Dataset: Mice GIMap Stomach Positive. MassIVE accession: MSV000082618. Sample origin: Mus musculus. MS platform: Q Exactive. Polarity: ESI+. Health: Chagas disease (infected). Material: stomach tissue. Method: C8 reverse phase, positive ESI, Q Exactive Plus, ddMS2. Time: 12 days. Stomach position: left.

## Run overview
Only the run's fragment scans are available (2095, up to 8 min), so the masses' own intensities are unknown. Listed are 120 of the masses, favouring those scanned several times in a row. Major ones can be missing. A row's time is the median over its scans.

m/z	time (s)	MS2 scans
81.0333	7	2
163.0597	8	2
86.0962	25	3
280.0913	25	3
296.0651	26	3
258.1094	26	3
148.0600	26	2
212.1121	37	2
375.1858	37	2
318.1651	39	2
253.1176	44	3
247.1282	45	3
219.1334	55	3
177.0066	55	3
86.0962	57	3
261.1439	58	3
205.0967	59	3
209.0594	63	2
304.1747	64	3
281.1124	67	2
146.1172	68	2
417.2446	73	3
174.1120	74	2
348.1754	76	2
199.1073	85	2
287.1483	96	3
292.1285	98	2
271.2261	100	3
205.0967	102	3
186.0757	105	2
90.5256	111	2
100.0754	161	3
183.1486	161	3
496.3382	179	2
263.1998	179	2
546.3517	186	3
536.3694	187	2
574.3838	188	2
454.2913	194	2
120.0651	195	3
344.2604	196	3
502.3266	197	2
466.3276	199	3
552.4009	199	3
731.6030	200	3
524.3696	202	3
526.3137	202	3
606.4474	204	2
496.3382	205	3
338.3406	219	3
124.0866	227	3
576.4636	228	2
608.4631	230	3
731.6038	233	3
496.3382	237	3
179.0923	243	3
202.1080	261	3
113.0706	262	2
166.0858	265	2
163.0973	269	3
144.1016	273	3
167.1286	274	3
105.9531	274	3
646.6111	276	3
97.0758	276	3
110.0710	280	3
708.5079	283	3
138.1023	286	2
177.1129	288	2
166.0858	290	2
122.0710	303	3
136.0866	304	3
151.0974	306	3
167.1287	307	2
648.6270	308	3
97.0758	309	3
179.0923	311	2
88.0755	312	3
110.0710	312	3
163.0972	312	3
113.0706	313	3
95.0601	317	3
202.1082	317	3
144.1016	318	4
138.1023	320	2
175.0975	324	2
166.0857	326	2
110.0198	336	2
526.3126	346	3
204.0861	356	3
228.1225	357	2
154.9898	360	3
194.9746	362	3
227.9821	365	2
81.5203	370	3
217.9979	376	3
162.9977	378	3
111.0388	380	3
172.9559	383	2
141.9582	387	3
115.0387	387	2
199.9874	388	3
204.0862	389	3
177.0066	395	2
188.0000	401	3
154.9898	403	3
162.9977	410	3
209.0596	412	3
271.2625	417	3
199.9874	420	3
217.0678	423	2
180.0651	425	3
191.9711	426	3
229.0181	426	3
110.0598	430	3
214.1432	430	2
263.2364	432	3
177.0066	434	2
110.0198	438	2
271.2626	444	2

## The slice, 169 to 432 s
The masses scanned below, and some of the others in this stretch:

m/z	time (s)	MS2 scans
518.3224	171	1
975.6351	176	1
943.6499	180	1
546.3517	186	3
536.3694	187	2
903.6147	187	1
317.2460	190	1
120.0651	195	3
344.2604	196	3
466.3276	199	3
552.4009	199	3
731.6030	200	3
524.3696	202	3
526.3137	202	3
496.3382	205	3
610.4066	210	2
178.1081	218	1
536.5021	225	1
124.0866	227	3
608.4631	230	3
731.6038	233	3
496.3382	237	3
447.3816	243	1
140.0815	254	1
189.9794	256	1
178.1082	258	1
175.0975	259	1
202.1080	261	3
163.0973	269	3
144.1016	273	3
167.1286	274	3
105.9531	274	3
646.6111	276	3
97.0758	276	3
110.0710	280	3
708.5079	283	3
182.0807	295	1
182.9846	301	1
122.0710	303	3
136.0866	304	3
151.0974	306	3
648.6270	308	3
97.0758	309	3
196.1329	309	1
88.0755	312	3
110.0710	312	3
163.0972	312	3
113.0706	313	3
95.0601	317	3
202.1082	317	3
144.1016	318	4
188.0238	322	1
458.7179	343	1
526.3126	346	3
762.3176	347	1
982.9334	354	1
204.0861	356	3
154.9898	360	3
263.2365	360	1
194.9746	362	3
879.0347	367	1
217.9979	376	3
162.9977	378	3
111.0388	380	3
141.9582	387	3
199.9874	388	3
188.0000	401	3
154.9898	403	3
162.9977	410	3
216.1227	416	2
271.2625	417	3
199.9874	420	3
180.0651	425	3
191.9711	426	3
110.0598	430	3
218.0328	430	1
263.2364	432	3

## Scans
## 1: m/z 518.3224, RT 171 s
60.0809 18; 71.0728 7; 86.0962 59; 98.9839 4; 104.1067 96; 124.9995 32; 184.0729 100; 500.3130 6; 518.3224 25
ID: Tentative composition C24H50NNaO7P+. Confidence 0.87. Likely class: Glycerophospholipids. This ion alone may not settle the call.
Annotated peaks: 60.0809 = C3H10N+; 86.0962 = C5H12N+; 104.1067 = C5H14NO+; 518.3224 = C24H50NNaO7P+ (precursor)

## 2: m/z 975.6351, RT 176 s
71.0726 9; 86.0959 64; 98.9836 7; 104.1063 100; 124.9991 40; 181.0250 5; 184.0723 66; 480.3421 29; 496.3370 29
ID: By mass alone: 104.1063 C5H14NO+, 86.0959 C5H12N+. Possible markers: 104.1063 (choline).

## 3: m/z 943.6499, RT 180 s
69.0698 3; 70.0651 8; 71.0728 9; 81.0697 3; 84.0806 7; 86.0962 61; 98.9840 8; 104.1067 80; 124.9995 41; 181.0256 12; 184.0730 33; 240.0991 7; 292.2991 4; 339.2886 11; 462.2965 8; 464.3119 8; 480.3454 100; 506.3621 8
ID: By mass alone: 104.1067 C5H14NO+, 86.0962 C5H12N+, 84.0806 C5H10N+, 70.0651 C4H8N+. Possible markers: 104.1067 (choline).

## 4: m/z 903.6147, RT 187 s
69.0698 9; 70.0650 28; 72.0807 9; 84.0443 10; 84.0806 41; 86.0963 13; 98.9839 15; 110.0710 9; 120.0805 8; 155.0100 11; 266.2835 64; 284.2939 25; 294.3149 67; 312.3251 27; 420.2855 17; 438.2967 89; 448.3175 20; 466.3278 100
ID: A weak lead: LPE O-17:1, C22H46NO6P, [2M+H]+. This ion alone may not settle the call. Confidence 0.67.
Annotated peaks: 69.0698 = C5H9+; 70.0650 = C4H8N+; 72.0807 = C4H10N+; 84.0443 = C4H6NO+; 84.0806 = C5H10N+; 86.0963 = C5H12N+; 98.9839 = H4O4P+; 120.0805 = C8H10N+; 155.0100 = C3H8O5P+; 266.2835 = C18H36N+; 284.2939 = C18H38NO+; 294.3149 = C20H40N+; 312.3251 = C20H42NO+; 420.2855 = C21H43NO5P+; 438.2967 = C21H45NO6P+; 448.3175 = C23H47NO5P+; 466.3278 = C23H49NO6P+

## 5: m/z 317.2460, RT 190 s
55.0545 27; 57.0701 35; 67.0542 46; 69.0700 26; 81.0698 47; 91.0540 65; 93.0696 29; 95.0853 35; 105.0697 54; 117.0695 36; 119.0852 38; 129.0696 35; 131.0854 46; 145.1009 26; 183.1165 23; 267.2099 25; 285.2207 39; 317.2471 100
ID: Losses from the precursor: CH4O to 285.2207. By mass alone: 145.1009 C11H13+, 131.0854 C10H11+, 129.0696 C10H9+, 119.0852 C9H11+, 117.0695 C9H9+, 105.0697 C8H9+, 95.0853 C7H11+, 93.0696 C7H9+, 91.0540 C7H7+, 81.0698 C6H9+, 69.0700 C5H9+, 67.0542 C5H7+, 57.0701 C4H9+, 55.0545 C4H7+. Possible markers: 91.0540 (benzyl or tropylium).

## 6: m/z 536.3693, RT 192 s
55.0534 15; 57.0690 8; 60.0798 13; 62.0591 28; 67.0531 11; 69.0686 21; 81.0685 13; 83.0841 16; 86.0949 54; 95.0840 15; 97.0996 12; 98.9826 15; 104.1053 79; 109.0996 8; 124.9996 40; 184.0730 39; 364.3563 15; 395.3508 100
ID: The ion is C27H55NO7P+. Confidence 0.97. Likely class: Glycerophospholipids. This scan alone may not settle the call.
Annotated peaks: 55.0534 = C4H7+; 57.0690 = C4H9+; 60.0798 = C3H10N+; 62.0591 = C2H8NO+; 124.9996 = C2H6O4P+; 184.0730 = C5H15NO4P+; 364.3563 = C24H46NO+ (loss of C3H9O6P); 395.3508 = C25H47O3+ (loss of C2H8NO4P)

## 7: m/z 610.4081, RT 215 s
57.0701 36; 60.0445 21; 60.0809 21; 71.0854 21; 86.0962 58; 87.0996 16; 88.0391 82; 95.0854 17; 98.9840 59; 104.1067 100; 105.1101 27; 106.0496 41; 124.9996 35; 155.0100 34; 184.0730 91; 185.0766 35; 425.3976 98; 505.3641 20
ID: Likely the lipid LPS 24:0 (C30H60NO9P, [M+H]+). Confidence 0.89.
Annotated peaks: 57.0701 = C4H9+; 60.0445 = C2H6NO+; 60.0809 = C3H10N+; 71.0854 = C5H11+; 86.0962 = C5H12N+; 88.0391 = C3H6NO2+; 95.0854 = C7H11+; 98.9840 = H4O4P+; 104.1067 = C5H14NO+; 106.0496 = C3H8NO3+; 124.9996 = C2H6O4P+; 155.0100 = C3H8O5P+; 184.0730 = C5H15NO4P+; 425.3976 = C27H53O3+ (loss of C3H8NO6P); 505.3641 = C27H54O6P+ (loss of C3H7NO3)

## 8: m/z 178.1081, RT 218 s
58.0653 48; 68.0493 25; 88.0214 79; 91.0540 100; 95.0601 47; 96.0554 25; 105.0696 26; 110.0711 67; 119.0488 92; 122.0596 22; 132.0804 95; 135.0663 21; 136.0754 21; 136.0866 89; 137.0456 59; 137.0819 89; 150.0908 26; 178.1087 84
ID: Tentative composition C8H12N5+. Confidence 0.87.
Annotated peaks: 58.0653 = C3H8N+ (loss of C5H4N4); 68.0493 = C4H6N+ (loss of C4H6N4); 95.0601 = C5H7N2+ (loss of C3H5N3); 96.0554 = C4H6N3+ (loss of C4H6N2); 110.0711 = C5H8N3+ (loss of C3H4N2); 135.0663 = C6H7N4+ (loss of C2H5N); 136.0866 = C7H10N3+ (loss of CH2N2); 137.0819 = C6H9N4+ (loss of C2H3N); 178.1087 = C8H12N5+ (precursor)

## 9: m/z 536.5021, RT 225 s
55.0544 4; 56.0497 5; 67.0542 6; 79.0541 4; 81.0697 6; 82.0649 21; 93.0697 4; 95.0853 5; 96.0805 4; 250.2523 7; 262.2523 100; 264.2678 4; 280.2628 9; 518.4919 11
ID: A weak lead: Cer 34:2;O2, C34H65NO3, [M+H]+. Confidence 0.51.
Annotated peaks: 55.0544 = C4H7+; 56.0497 = C3H6N+; 67.0542 = C5H7+; 79.0541 = C6H7+; 81.0697 = C6H9+; 82.0649 = C5H8N+; 95.0853 = C7H11+; 96.0805 = C6H10N+; 250.2523 = C17H32N+; 262.2523 = C18H32N+; 264.2678 = C18H34N+; 280.2628 = C18H34NO+; 518.4919 = C34H64NO2+ (loss of H2O)

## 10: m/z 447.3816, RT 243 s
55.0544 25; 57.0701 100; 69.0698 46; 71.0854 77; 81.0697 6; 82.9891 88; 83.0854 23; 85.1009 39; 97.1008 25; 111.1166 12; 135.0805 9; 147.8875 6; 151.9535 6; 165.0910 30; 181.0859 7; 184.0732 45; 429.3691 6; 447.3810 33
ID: By mass alone: 165.0910 C10H13O2+, 135.0805 C9H11O+, 111.1166 C8H15+, 97.1008 C7H13+, 85.1009 C6H13+, 83.0854 C6H11+, 81.0697 C6H9+, 71.0854 C5H11+, 69.0698 C5H9+, 57.0701 C4H9+, 55.0544 C4H7+.

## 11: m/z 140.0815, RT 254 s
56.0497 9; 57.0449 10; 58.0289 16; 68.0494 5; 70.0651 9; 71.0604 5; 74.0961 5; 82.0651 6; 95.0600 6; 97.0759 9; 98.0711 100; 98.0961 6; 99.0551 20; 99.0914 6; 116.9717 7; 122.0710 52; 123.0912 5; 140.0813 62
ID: The ion is C6H10N3O+. Confidence 0.99.
Annotated peaks: 56.0497 = C3H6N+ (loss of C3H4N2O); 57.0449 = C2H5N2+ (loss of C4H5NO); 58.0289 = C2H4NO+ (loss of C4H6N2); 68.0494 = C4H6N+ (loss of C2H4N2O); 70.0651 = C4H8N+ (loss of C2H2N2O); 71.0604 = C3H7N2+ (loss of C3H3NO); 82.0651 = C5H8N+ (loss of CH2N2O); 95.0600 = C5H7N2+ (loss of CH3NO); 97.0759 = C5H9N2+ (loss of HNCO); 98.0711 = C4H8N3+ (loss of C2H2O); 99.0551 = C4H7N2O+ (loss of C2H3N); 122.0710 = C6H8N3+ (loss of H2O); 140.0813 = C6H10N3O+ (precursor)

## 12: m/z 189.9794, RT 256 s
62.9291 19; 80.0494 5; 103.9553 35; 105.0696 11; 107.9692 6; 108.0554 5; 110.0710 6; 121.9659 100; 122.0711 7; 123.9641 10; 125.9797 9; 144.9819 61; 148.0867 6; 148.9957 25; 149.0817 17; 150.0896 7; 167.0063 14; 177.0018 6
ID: Reads as inorganic or metal-containing ion. This scan alone may not settle the call. Confidence 0.78.

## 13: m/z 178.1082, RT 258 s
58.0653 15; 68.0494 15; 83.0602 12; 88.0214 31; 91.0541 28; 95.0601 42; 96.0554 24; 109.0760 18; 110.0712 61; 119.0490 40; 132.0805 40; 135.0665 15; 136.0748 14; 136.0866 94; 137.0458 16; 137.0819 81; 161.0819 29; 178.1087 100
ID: The ion is C8H12N5+. Confidence 1.00.
Annotated peaks: 58.0653 = C3H8N+ (loss of C5H4N4); 68.0494 = C4H6N+ (loss of C4H6N4); 83.0602 = C4H7N2+ (loss of C4H5N3); 95.0601 = C5H7N2+ (loss of C3H5N3); 96.0554 = C4H6N3+ (loss of C4H6N2); 109.0760 = C6H9N2+ (loss of C2H3N3); 110.0712 = C5H8N3+ (loss of C3H4N2); 135.0665 = C6H7N4+ (loss of C2H5N); 136.0748 = C6H8N4+•; 136.0866 = C7H10N3+ (loss of CH2N2); 137.0819 = C6H9N4+ (loss of C2H3N); 161.0819 = C8H9N4+ (loss of NH3); 178.1087 = C8H12N5+ (precursor)

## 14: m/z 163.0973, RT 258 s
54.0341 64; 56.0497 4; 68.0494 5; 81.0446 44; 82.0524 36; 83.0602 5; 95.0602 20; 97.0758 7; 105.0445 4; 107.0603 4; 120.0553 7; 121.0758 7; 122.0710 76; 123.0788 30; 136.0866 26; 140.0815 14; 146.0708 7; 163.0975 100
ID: The ion is C8H11N4+. Confidence 1.00.
Annotated peaks: 54.0341 = C3H4N+ (loss of C5H7N3); 56.0497 = C3H6N+ (loss of C5H5N3); 68.0494 = C4H6N+ (loss of C4H5N3); 81.0446 = C4H5N2+ (loss of C4H6N2); 83.0602 = C4H7N2+ (loss of C4H4N2); 95.0602 = C5H7N2+ (loss of C3H4N2); 97.0758 = C5H9N2+ (loss of C3H2N2); 105.0445 = C6H5N2+ (loss of C2H6N2); 107.0603 = C6H7N2+ (loss of C2H4N2); 120.0553 = C6H6N3+ (loss of C2H5N); 121.0758 = C7H9N2+ (loss of CH2N2); 122.0710 = C6H8N3+ (loss of C2H3N); 123.0788 = C6H9N3+•; 136.0866 = C7H10N3+ (loss of HCN); 146.0708 = C8H8N3+ (loss of NH3); 163.0975 = C8H11N4+ (precursor)

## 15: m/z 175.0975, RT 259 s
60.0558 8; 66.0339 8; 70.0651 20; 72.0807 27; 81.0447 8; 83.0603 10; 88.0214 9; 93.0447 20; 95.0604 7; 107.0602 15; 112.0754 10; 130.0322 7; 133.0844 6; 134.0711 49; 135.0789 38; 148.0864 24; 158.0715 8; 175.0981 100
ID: The ion is C9H11N4+. Confidence 0.99.
Annotated peaks: 66.0339 = C4H4N+ (loss of C5H7N3); 70.0651 = C4H8N+ (loss of C5H3N3); 81.0447 = C4H5N2+ (loss of C5H6N2); 83.0603 = C4H7N2+ (loss of C5H4N2); 93.0447 = C5H5N2+ (loss of C4H6N2); 95.0604 = C5H7N2+ (loss of C4H4N2); 107.0602 = C6H7N2+ (loss of C3H4N2); 134.0711 = C7H8N3+ (loss of C2H3N); 135.0789 = C7H9N3+•; 148.0864 = C8H10N3+ (loss of HCN); 158.0715 = C9H8N3+ (loss of NH3); 175.0981 = C9H11N4+ (precursor)

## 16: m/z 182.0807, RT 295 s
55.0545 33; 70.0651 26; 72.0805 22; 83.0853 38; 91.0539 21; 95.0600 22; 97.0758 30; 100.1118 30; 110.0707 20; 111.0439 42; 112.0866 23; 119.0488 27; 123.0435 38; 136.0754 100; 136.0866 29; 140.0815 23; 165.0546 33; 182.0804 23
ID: [M+H]+ of C9H11NO3; best candidate, uncertain: Tyrosine, NC(Cc1ccc(O)cc1)C(=O)O. Confidence 0.57.
Ranked candidates for C9H11NO3 [M+H]+: Tyrosine, NC(Cc1ccc(O)cc1)C(=O)O (0.57); not listed (0.43)
Annotated peaks: 55.0545 = C4H7+ (loss of C5H5NO3); 70.0651 = C4H8N+ (loss of C5H4O3); 83.0853 = C6H11+ (loss of C3HNO3); 91.0539 = C7H7+ (loss of C2H5NO3); 111.0439 = C6H7O2+ (loss of C3H5NO); 119.0488 = C8H7O+ (loss of CH5NO2); 123.0435 = C7H7O2+ (loss of C2H5NO); 136.0754 = C8H10NO+ (loss of CH2O2); 165.0546 = C9H9O3+ (loss of NH3); 182.0804 = C9H12NO3+ (precursor)

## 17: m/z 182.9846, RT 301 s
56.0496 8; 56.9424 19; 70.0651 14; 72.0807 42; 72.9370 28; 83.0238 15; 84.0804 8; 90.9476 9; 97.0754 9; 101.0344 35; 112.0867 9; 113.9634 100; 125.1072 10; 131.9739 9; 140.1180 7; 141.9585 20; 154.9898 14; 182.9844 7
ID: Reads as iron adduct ion (FeC5H7N2O2+). Confidence 0.89.

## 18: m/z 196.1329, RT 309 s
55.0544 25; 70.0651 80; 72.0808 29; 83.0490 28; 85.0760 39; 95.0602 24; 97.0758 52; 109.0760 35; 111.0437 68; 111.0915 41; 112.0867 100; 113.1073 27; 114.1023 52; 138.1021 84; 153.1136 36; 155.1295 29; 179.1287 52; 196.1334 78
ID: Tentative composition C11H18NO2+.

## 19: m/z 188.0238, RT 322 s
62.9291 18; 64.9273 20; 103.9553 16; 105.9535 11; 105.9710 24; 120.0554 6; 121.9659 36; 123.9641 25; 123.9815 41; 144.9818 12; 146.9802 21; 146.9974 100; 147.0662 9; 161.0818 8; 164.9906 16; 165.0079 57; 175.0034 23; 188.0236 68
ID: Reads as iron adduct ion (FeC5H12N2O2+). Confidence 0.81.

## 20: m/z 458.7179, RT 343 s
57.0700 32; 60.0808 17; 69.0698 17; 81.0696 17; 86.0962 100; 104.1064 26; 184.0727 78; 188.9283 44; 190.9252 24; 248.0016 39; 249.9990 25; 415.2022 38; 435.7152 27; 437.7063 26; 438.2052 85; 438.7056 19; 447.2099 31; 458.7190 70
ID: By mass alone: 104.1064 C5H14NO+, 86.0962 C5H12N+, 81.0696 C6H9+, 69.0698 C5H9+, 60.0808 C3H10N+, 57.0700 C4H9+. Possible markers: 104.1064 (choline).

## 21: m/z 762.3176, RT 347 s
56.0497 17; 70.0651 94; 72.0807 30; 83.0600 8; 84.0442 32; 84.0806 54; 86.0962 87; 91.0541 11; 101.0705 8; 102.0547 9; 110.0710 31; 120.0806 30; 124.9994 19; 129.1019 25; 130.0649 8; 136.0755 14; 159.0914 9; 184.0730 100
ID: By mass alone: 159.0914 C10H11N2+, 136.0755 C8H10NO+, 130.0649 C9H8N+, 129.1019 C6H13N2O+, 120.0806 C8H10N+, 110.0710 C5H8N3+, 102.0547 C4H8NO2+, 101.0705 C4H9N2O+, 91.0541 C7H7+, 86.0962 C5H12N+, 84.0806 C5H10N+, 84.0442 C4H6NO+, 83.0600 C4H7N2+, 72.0807 C4H10N+, 70.0651 C4H8N+, 56.0497 C3H6N+. Possible markers: 120.0806 (phenylalanine immonium), 110.0710 (histidine immonium), 84.0806 (lysine or pipecolate immonium).

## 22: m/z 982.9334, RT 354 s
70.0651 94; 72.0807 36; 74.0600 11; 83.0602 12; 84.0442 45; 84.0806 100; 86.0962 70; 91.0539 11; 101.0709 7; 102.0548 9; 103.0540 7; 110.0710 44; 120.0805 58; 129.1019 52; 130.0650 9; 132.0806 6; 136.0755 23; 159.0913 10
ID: By mass alone: 159.0913 C10H11N2+, 136.0755 C8H10NO+, 132.0806 C9H10N+, 130.0650 C9H8N+, 129.1019 C6H13N2O+, 120.0805 C8H10N+, 110.0710 C5H8N3+, 103.0540 C8H7+, 102.0548 C4H8NO2+, 101.0709 C4H9N2O+, 91.0539 C7H7+, 86.0962 C5H12N+, 84.0806 C5H10N+, 84.0442 C4H6NO+, 83.0602 C4H7N2+, 74.0600 C3H8NO+, 72.0807 C4H10N+, 70.0651 C4H8N+. Possible markers: 136.0755 (tyrosine immonium), 120.0805 (phenylalanine immonium), 110.0710 (histidine immonium).

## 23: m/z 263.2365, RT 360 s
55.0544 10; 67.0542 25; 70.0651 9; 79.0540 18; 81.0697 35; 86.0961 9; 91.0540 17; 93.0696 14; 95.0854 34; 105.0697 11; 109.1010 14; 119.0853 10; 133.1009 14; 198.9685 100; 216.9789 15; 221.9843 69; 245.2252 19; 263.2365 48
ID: The ion is C18H31O+. Confidence 1.00.
Annotated peaks: 55.0544 = C4H7+; 67.0542 = C5H7+ (loss of C13H24O); 79.0540 = C6H7+ (loss of C12H24O); 81.0697 = C6H9+ (loss of C12H22O); 91.0540 = C7H7+ (loss of C11H24O); 93.0696 = C7H9+ (loss of C11H22O); 95.0854 = C7H11+ (loss of C11H20O); 105.0697 = C8H9+ (loss of C10H22O); 109.1010 = C8H13+ (loss of C10H18O); 119.0853 = C9H11+ (loss of C9H20O); 133.1009 = C10H13+ (loss of C8H18O); 245.2252 = C18H29+ (loss of H2O); 263.2365 = C18H31O+ (precursor)

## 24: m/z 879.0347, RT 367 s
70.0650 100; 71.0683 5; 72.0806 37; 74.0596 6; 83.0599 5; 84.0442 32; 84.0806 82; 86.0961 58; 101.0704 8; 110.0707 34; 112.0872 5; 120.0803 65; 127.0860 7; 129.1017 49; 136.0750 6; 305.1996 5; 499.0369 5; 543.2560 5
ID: By mass alone: 136.0750 C8H10NO+, 129.1017 C6H13N2O+, 127.0860 C6H11N2O+, 120.0803 C8H10N+, 110.0707 C5H8N3+, 101.0704 C4H9N2O+, 86.0961 C5H12N+, 84.0806 C5H10N+, 84.0442 C4H6NO+, 83.0599 C4H7N2+, 74.0596 C3H8NO+, 72.0806 C4H10N+, 70.0650 C4H8N+. Possible markers: 120.0803 (phenylalanine immonium), 110.0707 (histidine immonium), 86.0961 (leucine or isoleucine immonium).

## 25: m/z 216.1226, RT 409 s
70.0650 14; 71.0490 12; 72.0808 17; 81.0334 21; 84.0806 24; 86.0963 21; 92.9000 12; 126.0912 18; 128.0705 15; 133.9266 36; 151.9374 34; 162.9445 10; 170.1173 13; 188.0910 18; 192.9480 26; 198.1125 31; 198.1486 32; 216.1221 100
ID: Tentative composition C10H18NO4+. Confidence 0.69.
Annotated peaks: 70.0650 = C4H8N+ (loss of C6H10O4); 71.0490 = C4H7O+ (loss of C6H11NO3); 72.0808 = C4H10N+ (loss of C6H8O4); 81.0334 = C5H5O+ (loss of C5H13NO3); 84.0806 = C5H10N+ (loss of C5H8O4); 86.0963 = C5H12N+ (loss of C5H6O4); 126.0912 = C7H12NO+ (loss of C3H6O3); 128.0705 = C6H10NO2+ (loss of C4H8O2); 170.1173 = C9H16NO2+ (loss of CH2O2); 188.0910 = C8H14NO4+ (loss of C2H4); 198.1125 = C10H16NO3+ (loss of H2O); 216.1221 = C10H18NO4+ (precursor)

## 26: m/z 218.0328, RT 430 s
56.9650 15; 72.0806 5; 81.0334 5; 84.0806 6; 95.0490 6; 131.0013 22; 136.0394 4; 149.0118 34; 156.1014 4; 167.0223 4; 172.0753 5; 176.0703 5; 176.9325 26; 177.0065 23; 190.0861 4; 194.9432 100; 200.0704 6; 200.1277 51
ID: By mass alone: 81.0334 C5H5O+.

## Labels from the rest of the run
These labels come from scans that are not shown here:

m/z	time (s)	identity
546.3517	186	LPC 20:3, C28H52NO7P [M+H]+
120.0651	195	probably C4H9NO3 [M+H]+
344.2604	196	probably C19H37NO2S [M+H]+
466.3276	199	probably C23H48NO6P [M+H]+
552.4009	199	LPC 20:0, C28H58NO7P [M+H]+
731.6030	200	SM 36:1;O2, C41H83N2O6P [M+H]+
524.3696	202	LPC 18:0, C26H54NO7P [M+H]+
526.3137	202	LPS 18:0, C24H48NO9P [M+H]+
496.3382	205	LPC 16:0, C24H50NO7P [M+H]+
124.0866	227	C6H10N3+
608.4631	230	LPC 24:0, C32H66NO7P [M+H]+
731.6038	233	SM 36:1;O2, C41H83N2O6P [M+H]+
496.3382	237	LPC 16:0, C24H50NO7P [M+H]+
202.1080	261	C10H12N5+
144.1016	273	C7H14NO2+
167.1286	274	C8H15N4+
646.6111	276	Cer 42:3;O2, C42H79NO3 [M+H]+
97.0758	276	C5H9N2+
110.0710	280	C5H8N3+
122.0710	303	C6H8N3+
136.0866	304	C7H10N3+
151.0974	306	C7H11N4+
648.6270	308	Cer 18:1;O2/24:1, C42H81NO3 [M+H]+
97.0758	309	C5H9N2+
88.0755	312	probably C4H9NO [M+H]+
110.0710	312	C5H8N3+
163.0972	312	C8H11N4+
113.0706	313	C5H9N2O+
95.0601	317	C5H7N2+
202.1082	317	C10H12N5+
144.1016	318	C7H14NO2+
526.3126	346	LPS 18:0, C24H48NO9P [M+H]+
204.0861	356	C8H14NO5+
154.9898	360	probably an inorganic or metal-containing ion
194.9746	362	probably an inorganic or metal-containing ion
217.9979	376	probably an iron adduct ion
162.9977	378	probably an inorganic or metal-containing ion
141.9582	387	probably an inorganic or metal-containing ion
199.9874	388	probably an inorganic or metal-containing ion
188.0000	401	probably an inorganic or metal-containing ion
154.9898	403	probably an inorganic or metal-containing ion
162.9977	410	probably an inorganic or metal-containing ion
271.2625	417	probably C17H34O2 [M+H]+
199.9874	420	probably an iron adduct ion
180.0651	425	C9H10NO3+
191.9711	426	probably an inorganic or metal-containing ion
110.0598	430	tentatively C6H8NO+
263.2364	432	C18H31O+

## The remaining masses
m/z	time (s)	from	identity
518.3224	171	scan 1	tentatively C24H50NNaO7P+
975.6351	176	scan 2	no label
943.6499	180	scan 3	no label
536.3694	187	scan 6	probably C27H55NO7P+
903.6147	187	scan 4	tentatively LPE O-17:1, C22H46NO6P [2M+H]+
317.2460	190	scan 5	no label
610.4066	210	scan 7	likely LPS 24:0, C30H60NO9P [M+H]+
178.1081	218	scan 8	tentatively C8H12N5+
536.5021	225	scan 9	tentatively Cer 34:2;O2, C34H65NO3 [M+H]+
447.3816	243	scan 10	no label
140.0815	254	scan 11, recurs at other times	C6H10N3O+ (perhaps background, or a peak's tail)
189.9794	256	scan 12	probably an inorganic or metal-containing ion
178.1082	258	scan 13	C8H12N5+
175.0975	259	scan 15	C9H11N4+
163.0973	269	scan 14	C8H11N4+
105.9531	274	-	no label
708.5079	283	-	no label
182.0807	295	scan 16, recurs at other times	tentatively Tyrosine, C9H11NO3 [M+H]+ (perhaps background, or a peak's tail)
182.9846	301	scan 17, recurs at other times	probably an iron adduct ion (perhaps background, or a peak's tail)
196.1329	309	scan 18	tentatively C11H18NO2+
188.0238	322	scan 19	probably an iron adduct ion
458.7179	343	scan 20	no label
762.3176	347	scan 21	no label
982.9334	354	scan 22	no label
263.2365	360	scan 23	C18H31O+
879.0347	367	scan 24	no label
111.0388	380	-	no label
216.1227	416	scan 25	tentatively C10H18NO4+
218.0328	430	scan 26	no label